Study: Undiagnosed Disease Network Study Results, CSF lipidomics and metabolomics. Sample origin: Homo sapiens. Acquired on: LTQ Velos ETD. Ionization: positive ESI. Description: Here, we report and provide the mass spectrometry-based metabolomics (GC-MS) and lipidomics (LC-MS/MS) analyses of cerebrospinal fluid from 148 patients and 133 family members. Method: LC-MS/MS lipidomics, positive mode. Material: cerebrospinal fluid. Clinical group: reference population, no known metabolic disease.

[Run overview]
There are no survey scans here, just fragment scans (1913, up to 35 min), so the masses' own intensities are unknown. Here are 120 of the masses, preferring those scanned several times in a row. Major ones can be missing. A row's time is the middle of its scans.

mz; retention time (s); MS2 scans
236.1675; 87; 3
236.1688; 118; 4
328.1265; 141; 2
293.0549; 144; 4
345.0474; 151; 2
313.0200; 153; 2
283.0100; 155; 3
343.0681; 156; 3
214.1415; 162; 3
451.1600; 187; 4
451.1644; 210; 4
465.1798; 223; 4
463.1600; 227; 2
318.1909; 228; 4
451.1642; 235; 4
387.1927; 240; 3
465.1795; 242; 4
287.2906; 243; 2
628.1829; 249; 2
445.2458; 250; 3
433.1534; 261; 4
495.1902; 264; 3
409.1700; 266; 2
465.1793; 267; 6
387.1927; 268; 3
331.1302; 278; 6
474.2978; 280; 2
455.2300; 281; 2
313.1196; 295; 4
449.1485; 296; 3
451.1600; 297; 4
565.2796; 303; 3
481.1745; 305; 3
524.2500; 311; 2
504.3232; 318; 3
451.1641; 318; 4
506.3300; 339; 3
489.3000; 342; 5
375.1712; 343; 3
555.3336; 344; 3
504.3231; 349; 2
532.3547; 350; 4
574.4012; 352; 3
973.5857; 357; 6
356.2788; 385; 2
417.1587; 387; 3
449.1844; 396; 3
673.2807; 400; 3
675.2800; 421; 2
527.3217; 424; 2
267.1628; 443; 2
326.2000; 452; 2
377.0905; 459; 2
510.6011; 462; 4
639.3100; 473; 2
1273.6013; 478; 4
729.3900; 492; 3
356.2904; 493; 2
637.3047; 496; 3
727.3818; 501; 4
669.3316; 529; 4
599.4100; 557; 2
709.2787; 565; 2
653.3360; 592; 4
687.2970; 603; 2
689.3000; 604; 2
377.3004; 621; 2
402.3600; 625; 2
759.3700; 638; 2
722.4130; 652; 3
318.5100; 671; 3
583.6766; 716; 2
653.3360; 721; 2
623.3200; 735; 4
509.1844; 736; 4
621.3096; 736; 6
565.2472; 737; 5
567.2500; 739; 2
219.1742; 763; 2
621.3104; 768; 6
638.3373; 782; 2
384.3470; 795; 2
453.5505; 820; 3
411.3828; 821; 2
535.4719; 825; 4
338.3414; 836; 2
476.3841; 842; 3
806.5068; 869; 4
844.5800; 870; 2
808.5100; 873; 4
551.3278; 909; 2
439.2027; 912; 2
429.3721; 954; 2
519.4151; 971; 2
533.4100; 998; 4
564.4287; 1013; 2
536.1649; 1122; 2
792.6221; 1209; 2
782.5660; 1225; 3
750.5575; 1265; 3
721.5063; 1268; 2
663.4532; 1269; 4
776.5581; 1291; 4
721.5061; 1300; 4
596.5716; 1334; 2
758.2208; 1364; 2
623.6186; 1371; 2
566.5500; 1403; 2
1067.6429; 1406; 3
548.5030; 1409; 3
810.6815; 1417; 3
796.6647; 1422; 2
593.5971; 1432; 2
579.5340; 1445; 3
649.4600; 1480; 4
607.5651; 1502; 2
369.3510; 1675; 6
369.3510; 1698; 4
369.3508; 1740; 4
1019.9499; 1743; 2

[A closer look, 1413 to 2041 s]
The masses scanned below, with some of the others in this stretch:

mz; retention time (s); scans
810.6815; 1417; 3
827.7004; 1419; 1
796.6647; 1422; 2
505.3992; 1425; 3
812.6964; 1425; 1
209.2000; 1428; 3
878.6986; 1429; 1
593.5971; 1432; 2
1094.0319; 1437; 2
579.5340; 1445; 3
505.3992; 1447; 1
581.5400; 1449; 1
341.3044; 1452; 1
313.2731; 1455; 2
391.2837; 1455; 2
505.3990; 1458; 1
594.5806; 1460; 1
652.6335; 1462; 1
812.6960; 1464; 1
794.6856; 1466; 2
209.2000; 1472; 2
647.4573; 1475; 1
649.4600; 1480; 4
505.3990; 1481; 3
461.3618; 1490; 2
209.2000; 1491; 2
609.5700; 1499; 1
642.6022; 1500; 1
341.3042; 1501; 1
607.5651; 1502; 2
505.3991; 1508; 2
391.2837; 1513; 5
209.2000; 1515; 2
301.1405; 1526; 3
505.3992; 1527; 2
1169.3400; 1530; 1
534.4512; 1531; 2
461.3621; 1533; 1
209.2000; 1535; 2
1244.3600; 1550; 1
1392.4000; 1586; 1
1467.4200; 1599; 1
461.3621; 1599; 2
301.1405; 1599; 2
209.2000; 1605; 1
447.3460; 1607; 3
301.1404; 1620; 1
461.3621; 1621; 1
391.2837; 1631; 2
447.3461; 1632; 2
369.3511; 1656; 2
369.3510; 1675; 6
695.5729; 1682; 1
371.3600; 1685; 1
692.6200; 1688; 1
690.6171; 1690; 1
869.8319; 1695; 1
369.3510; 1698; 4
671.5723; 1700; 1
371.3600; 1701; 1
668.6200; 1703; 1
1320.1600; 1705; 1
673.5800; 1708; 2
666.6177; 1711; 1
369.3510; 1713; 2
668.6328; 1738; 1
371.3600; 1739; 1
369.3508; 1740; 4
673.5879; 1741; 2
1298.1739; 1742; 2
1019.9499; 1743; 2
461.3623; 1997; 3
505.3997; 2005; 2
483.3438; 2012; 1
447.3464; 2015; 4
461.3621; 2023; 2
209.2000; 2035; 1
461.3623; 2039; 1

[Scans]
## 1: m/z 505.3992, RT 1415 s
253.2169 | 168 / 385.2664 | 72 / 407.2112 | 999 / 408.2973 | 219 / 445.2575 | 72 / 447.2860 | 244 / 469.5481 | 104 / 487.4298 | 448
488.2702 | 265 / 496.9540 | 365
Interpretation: Ion formula probably C30H53N2O4+. This scan alone may not settle the call. Some main peaks are unassigned, so the spectrum may be mixed.

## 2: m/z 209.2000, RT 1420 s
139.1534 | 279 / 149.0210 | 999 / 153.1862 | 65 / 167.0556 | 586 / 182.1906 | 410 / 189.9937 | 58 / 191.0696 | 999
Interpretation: Ion formula probably C13H25N2+. This scan alone may not settle the call. Some main peaks are unassigned, so the spectrum may be mixed.

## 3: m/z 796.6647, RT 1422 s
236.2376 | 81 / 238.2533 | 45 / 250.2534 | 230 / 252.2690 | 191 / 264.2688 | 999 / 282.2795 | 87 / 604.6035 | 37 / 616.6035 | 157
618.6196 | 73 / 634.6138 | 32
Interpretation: Lipid: HexCer 18:1;O2/23:1 (C47H89NO8, [M+H]+).
Peaks: 236.2376 = C16H30N+ | 238.2533 = C16H32N+ | 250.2534 = C17H32N+ | 252.2690 = C17H34N+ | 264.2688 = C18H34N+ | 282.2795 = C18H36NO+ | 616.6035 = C41H78NO2+ | 618.6196 = C41H80NO2+

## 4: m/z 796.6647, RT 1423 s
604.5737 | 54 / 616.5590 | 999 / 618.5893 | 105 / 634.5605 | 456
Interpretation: C47H90NO8+; most likely C47H89NO8 as [M+H]+. No structure assigned. This scan alone may not settle the call.
Peaks: 616.5590 = C44H72O+• | 634.5605 = C36H76NO7+

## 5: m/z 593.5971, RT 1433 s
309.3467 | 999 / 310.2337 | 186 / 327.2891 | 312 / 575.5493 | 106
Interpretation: Ion formula probably C38H77N2O2+. This scan alone may not settle the call. Some main peaks are unassigned, so the spectrum may be mixed.

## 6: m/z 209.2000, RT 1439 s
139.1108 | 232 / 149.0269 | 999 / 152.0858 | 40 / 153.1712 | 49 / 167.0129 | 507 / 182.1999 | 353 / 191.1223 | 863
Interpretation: Ion formula probably C13H25N2+. This scan alone may not settle the call. Some main peaks are unassigned, so the spectrum may be mixed.

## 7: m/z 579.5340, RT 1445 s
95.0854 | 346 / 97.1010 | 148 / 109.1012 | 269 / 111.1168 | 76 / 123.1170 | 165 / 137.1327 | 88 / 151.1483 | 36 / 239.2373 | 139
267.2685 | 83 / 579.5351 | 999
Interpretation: Ion formula probably C37H71O4+.
Peaks: 95.0854 = C7H11+ | 97.1010 = C7H13+ | 109.1012 = C8H13+ | 111.1168 = C8H15+ | 123.1170 = C9H15+ | 137.1327 = C10H17+ | 151.1483 = C11H19+ | 239.2373 = C16H31O+ | 267.2685 = C18H35O+ | 579.5351 = C37H71O4+ precursor

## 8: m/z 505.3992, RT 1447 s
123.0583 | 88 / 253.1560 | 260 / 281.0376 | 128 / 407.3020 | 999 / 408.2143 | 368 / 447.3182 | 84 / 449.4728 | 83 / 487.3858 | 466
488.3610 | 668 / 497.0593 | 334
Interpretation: Ion formula probably C30H53N2O4+.

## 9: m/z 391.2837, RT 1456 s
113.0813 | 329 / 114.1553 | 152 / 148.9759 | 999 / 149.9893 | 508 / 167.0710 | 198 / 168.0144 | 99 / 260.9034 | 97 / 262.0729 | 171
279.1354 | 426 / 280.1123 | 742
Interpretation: Ion formula probably C24H39O4+. Some main peaks are unassigned, so the spectrum may be mixed.

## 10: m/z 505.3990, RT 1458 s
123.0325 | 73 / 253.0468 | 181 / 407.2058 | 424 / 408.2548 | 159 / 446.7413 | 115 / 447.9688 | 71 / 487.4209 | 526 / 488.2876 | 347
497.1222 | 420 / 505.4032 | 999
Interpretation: Ion formula probably C30H53N2O4+. This scan alone may not settle the call. Some main peaks are unassigned, so the spectrum may be mixed.

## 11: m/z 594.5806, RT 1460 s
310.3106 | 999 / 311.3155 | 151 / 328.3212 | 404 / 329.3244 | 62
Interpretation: C38H76NO3+; most likely C38H75NO3 as [M+H]+. No structure assigned.
Ranked candidates for C38H75NO3 [M+H]+: 2-(octadecanoylamino)ethyl octadecanoate, CCCCCCCCCCCCCCCCCC(=O)NCCOC(=O)CCCCCCCCCCCCCCCCC (18%) | N-(2-hydroxyethyl)-N-octadecanoyloctadecanamide, CCCCCCCCCCCCCCCCCC(=O)N(CCO)C(=O)CCCCCCCCCCCCCCCCC (3%) | not listed (79%)
Peaks: 310.3106 = C20H40NO+ | 328.3212 = C20H42NO2+

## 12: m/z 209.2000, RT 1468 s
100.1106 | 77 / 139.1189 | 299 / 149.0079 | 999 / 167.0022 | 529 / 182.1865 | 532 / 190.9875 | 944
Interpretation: Ion formula probably C13H25N2+. This scan alone may not settle the call. Some main peaks are unassigned, so the spectrum may be mixed.

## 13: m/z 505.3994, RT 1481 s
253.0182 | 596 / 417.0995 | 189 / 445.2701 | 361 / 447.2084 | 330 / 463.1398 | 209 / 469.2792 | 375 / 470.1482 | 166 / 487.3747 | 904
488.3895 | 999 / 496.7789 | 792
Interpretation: Ion formula probably C30H53N2O4+. This scan alone may not settle the call. Some main peaks are unassigned, so the spectrum may be mixed.

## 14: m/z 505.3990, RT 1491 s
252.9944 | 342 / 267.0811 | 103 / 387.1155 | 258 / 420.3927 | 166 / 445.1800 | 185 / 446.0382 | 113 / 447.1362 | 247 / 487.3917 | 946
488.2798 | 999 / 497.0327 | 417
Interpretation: Ion formula probably C30H53N2O4+.

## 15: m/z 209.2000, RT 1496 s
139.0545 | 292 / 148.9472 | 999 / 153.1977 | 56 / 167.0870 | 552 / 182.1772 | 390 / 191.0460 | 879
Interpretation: Ion formula probably C13H25N2+. This scan alone may not settle the call. Some main peaks are unassigned, so the spectrum may be mixed.

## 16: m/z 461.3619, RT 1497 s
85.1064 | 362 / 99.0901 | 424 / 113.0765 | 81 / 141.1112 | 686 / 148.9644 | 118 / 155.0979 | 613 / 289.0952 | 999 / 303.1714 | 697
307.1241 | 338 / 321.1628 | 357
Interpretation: Composition C29H49O4+; not identified further. This scan alone may not settle the call. Some main peaks are unassigned, so the spectrum may be mixed.

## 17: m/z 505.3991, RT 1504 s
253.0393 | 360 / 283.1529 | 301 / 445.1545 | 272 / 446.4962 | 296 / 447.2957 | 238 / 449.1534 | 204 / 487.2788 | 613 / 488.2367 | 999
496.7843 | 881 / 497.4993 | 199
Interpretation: Ion formula probably C30H53N2O4+. This scan alone may not settle the call. Some main peaks are unassigned, so the spectrum may be mixed.

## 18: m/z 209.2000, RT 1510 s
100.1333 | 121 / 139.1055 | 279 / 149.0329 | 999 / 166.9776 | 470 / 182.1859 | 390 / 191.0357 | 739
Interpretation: Ion formula probably C13H25N2+. This scan alone may not settle the call. Some main peaks are unassigned, so the spectrum may be mixed.

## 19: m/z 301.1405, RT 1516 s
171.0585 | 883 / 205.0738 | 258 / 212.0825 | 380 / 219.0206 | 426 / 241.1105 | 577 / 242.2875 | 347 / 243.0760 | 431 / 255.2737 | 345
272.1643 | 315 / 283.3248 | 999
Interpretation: Ion formula probably C16H22NaO4+. This scan alone may not settle the call.

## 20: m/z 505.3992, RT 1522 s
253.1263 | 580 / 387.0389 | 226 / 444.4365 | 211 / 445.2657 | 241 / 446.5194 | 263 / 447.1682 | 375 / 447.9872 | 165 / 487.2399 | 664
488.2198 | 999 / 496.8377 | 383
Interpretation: Ion formula probably C30H53N2O4+. This scan alone may not settle the call. Some main peaks are unassigned, so the spectrum may be mixed.

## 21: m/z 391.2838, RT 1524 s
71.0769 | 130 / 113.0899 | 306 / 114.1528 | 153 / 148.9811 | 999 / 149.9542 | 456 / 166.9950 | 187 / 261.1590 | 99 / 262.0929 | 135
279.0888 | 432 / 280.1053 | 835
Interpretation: Ion formula probably C24H39O4+. This scan alone may not settle the call. Some main peaks are unassigned, so the spectrum may be mixed.

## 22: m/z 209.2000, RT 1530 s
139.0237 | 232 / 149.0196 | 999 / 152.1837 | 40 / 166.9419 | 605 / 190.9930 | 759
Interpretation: Ion formula probably C13H25N2+. This scan alone may not settle the call. Some main peaks are unassigned, so the spectrum may be mixed.

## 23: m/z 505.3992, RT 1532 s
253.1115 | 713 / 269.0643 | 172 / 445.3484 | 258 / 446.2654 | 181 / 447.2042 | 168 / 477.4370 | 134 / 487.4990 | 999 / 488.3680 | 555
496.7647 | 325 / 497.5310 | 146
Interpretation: Ion formula probably C30H53N2O4+. This scan alone may not settle the call.

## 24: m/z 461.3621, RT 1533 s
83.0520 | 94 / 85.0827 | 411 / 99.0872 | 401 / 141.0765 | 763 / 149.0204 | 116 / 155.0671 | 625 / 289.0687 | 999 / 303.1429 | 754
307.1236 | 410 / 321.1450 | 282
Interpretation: Composition C29H49O4+; not identified further. This scan alone may not settle the call. Some main peaks are unassigned, so the spectrum may be mixed.

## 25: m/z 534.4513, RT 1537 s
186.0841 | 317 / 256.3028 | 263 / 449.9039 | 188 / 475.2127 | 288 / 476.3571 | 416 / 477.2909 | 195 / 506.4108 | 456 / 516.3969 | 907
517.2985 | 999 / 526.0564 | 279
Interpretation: Ion formula probably C33H60NO4+. This scan alone may not settle the call.

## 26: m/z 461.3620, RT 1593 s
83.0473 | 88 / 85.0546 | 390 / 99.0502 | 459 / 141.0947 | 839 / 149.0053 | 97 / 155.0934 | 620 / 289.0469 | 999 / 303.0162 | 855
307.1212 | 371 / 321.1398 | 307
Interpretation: Ion formula probably C29H49O4+. This scan alone may not settle the call. Some main peaks are unassigned, so the spectrum may be mixed.

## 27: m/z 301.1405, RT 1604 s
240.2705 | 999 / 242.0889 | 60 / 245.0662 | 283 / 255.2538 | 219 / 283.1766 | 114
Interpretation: Ion formula probably C16H22NaO4+.

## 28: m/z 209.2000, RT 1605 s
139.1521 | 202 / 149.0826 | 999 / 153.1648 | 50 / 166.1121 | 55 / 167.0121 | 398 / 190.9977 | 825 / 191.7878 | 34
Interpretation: Ion formula probably C13H25N2+. This scan alone may not settle the call. Some main peaks are unassigned, so the spectrum may be mixed.

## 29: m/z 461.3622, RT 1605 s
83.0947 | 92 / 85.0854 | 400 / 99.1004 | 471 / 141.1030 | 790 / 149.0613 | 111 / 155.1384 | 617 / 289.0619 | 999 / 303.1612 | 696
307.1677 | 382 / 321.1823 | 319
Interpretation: Ion formula probably C29H49O4+. This scan alone may not settle the call. Some main peaks are unassigned, so the spectrum may be mixed.

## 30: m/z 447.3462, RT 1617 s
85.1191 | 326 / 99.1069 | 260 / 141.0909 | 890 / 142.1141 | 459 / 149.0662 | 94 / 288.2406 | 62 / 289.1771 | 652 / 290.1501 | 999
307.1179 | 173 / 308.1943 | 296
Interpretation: Composition C28H47O4+; not identified further.

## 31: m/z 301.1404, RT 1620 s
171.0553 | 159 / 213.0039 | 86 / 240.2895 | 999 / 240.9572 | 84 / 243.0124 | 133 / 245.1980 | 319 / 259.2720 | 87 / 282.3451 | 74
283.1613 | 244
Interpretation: Ion formula probably C16H22NaO4+. This scan alone may not settle the call.

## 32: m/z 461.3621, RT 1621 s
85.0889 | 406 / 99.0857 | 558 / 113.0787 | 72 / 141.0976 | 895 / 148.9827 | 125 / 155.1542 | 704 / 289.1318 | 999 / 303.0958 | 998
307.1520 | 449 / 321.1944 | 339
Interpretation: Ion formula probably C29H49O4+. This ion alone may not settle the call. Some main peaks are unassigned, so the spectrum may be mixed.

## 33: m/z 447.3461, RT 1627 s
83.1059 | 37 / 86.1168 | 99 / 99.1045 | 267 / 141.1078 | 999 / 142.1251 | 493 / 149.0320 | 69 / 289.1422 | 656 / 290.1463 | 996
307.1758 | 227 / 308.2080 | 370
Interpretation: Ion formula probably C28H47O4+. This scan alone may not settle the call. Some main peaks are unassigned, so the spectrum may be mixed.

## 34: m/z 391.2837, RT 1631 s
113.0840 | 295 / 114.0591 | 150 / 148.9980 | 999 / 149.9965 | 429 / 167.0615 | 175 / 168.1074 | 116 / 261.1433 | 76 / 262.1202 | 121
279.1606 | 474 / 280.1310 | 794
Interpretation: C24H39O4+; most likely C24H38O4 as [M+H]+. No structure assigned. Some main peaks are unassigned, so the spectrum may be mixed.

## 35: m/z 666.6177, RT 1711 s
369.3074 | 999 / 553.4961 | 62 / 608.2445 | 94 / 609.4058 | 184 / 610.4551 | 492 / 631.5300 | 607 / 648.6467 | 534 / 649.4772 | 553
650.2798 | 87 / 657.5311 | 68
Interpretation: Composition C45H80NO2+; not identified further. This scan alone may not settle the call. Some main peaks are unassigned, so the spectrum may be mixed.

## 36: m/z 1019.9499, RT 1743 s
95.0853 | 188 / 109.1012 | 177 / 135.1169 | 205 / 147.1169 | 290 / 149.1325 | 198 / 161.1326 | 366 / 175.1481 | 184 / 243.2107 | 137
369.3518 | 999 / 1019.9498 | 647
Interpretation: Low-mass fragments fit 161.1326 C12H17+, 149.1325 C11H17+, 147.1169 C11H15+, 135.1169 C10H15+, 109.1012 C8H13+, 95.0853 C7H11+.

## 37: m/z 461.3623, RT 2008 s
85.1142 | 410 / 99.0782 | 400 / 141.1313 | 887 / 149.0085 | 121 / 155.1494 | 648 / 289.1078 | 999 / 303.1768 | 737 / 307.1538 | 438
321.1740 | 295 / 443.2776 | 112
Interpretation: Ion formula probably C29H49O4+. This ion alone may not settle the call. Some main peaks are unassigned, so the spectrum may be mixed.

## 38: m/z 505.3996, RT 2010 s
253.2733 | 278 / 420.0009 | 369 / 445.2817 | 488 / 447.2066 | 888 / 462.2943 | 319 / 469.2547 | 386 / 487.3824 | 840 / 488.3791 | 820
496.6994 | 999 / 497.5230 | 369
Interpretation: Ion formula probably C30H53N2O4+.

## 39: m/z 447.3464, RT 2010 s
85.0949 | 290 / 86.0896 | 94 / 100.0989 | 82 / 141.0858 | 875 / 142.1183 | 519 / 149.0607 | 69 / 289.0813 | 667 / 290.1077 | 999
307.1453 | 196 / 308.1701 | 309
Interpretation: Ion formula probably C28H47O4+. Some main peaks are unassigned, so the spectrum may be mixed.

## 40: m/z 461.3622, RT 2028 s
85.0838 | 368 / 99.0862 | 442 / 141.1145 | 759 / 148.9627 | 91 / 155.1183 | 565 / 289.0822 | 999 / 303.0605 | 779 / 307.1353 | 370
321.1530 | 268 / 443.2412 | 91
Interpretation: Ion formula probably C29H49O4+. This ion alone may not settle the call. Some main peaks are unassigned, so the spectrum may be mixed.

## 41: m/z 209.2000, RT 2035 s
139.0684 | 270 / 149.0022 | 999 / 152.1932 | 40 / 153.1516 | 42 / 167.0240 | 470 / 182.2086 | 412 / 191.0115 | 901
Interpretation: Reads as siloxane background ion. This scan alone may not settle the call.

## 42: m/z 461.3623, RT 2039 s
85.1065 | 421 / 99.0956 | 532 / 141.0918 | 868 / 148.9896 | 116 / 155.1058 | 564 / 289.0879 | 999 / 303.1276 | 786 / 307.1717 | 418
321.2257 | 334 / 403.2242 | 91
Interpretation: Ion formula probably C29H49O4+. This ion alone may not settle the call. Some main peaks are unassigned, so the spectrum may be mixed.

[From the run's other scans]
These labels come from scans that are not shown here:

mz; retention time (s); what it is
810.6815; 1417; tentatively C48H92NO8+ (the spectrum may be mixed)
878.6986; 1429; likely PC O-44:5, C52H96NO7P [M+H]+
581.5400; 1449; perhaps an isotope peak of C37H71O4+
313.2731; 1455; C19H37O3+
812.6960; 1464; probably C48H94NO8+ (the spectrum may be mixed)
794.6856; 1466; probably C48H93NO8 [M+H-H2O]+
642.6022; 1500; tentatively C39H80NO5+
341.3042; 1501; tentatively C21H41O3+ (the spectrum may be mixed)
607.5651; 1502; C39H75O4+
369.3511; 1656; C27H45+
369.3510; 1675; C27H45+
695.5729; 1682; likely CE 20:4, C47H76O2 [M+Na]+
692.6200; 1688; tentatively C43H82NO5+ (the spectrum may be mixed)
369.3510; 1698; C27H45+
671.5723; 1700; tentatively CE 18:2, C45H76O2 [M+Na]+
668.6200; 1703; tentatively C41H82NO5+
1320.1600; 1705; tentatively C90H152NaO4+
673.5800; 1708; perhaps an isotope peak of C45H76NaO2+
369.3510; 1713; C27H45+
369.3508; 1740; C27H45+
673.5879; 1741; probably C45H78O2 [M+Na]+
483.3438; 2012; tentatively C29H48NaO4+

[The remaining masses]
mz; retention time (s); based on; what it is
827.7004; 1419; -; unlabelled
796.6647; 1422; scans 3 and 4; HexCer 18:1;O2/23:1, C47H89NO8 [M+H]+
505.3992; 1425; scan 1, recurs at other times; tentatively C30H53N2O4+ (the spectrum may be mixed) (perhaps background, or a peak's tail)
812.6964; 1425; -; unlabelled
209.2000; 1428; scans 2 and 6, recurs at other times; tentatively C13H25N2+ (the spectrum may be mixed) (perhaps background, or a peak's tail)
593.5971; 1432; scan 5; tentatively C38H77N2O2+ (the spectrum may be mixed)
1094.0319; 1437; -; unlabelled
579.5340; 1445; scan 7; tentatively C37H71O4+
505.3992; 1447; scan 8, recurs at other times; tentatively C30H53N2O4+ (perhaps background, or a peak's tail)
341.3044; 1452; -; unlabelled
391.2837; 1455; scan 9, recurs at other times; tentatively C24H39O4+ (the spectrum may be mixed) (perhaps background, or a peak's tail)
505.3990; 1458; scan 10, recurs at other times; tentatively C30H53N2O4+ (the spectrum may be mixed) (perhaps background, or a peak's tail)
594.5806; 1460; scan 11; probably C38H75NO3 [M+H]+
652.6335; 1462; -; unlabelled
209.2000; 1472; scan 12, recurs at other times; tentatively C13H25N2+ (the spectrum may be mixed) (perhaps background, or a peak's tail)
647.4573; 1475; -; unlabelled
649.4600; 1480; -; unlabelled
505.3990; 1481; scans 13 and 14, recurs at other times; tentatively C30H53N2O4+ (the spectrum may be mixed) (perhaps background, or a peak's tail)
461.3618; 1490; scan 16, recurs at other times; probably C29H49O4+ (the spectrum may be mixed) (perhaps background, or a peak's tail)
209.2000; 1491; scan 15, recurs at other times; tentatively C13H25N2+ (the spectrum may be mixed) (perhaps background, or a peak's tail)
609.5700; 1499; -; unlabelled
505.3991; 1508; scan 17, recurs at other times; tentatively C30H53N2O4+ (the spectrum may be mixed) (perhaps background, or a peak's tail)
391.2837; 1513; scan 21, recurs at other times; tentatively C24H39O4+ (the spectrum may be mixed) (perhaps background, or a peak's tail)
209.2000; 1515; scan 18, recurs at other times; tentatively C13H25N2+ (the spectrum may be mixed) (perhaps background, or a peak's tail)
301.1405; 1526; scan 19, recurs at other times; tentatively C16H22NaO4+ (perhaps background, or a peak's tail)
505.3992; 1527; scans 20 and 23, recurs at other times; tentatively C30H53N2O4+ (the spectrum may be mixed) (perhaps background, or a peak's tail)
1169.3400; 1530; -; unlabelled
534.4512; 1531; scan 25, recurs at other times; tentatively C33H60NO4+ (perhaps background, or a peak's tail)
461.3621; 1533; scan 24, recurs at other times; probably C29H49O4+ (the spectrum may be mixed) (perhaps background, or a peak's tail)
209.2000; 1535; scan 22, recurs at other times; tentatively C13H25N2+ (the spectrum may be mixed) (perhaps background, or a peak's tail)
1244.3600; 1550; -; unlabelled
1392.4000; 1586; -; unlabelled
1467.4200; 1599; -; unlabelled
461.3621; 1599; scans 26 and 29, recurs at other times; tentatively C29H49O4+ (the spectrum may be mixed) (perhaps background, or a peak's tail)
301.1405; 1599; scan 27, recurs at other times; tentatively C16H22NaO4+ (perhaps background, or a peak's tail)
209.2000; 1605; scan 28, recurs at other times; tentatively C13H25N2+ (the spectrum may be mixed) (perhaps background, or a peak's tail)
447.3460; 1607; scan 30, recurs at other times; probably C28H47O4+ (perhaps background, or a peak's tail)
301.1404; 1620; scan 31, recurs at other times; tentatively C16H22NaO4+ (perhaps background, or a peak's tail)
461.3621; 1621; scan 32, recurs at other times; tentatively C29H49O4+ (the spectrum may be mixed) (perhaps background, or a peak's tail)
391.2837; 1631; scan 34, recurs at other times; probably C24H38O4 [M+H]+ (the spectrum may be mixed) (perhaps background, or a peak's tail)
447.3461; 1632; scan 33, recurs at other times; tentatively C28H47O4+ (the spectrum may be mixed) (perhaps background, or a peak's tail)
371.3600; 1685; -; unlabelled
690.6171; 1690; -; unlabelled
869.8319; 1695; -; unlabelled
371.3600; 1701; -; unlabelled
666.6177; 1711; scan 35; probably C45H80NO2+ (the spectrum may be mixed)
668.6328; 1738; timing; probably [M+NH4]+ of the molecule that gives 673.5879 (C45H78O2)
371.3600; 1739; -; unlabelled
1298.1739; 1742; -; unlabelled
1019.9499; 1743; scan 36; unlabelled
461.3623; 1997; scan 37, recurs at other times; tentatively C29H49O4+ (the spectrum may be mixed) (perhaps background, or a peak's tail)
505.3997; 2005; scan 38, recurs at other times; tentatively C30H53N2O4+ (perhaps background, or a peak's tail)
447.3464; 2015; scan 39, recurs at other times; tentatively C28H47O4+ (the spectrum may be mixed) (perhaps background, or a peak's tail)
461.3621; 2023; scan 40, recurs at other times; tentatively C29H49O4+ (the spectrum may be mixed) (perhaps background, or a peak's tail)
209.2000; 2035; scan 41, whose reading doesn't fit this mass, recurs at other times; unlabelled (perhaps background, or a peak's tail)
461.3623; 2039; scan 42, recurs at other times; tentatively C29H49O4+ (the spectrum may be mixed) (perhaps background, or a peak's tail)

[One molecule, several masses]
- At 1741 s, 2 masses probably come from one molecule, C45H78O2: 673.5879 [M+Na]+ and 668.6328 [M+NH4]+.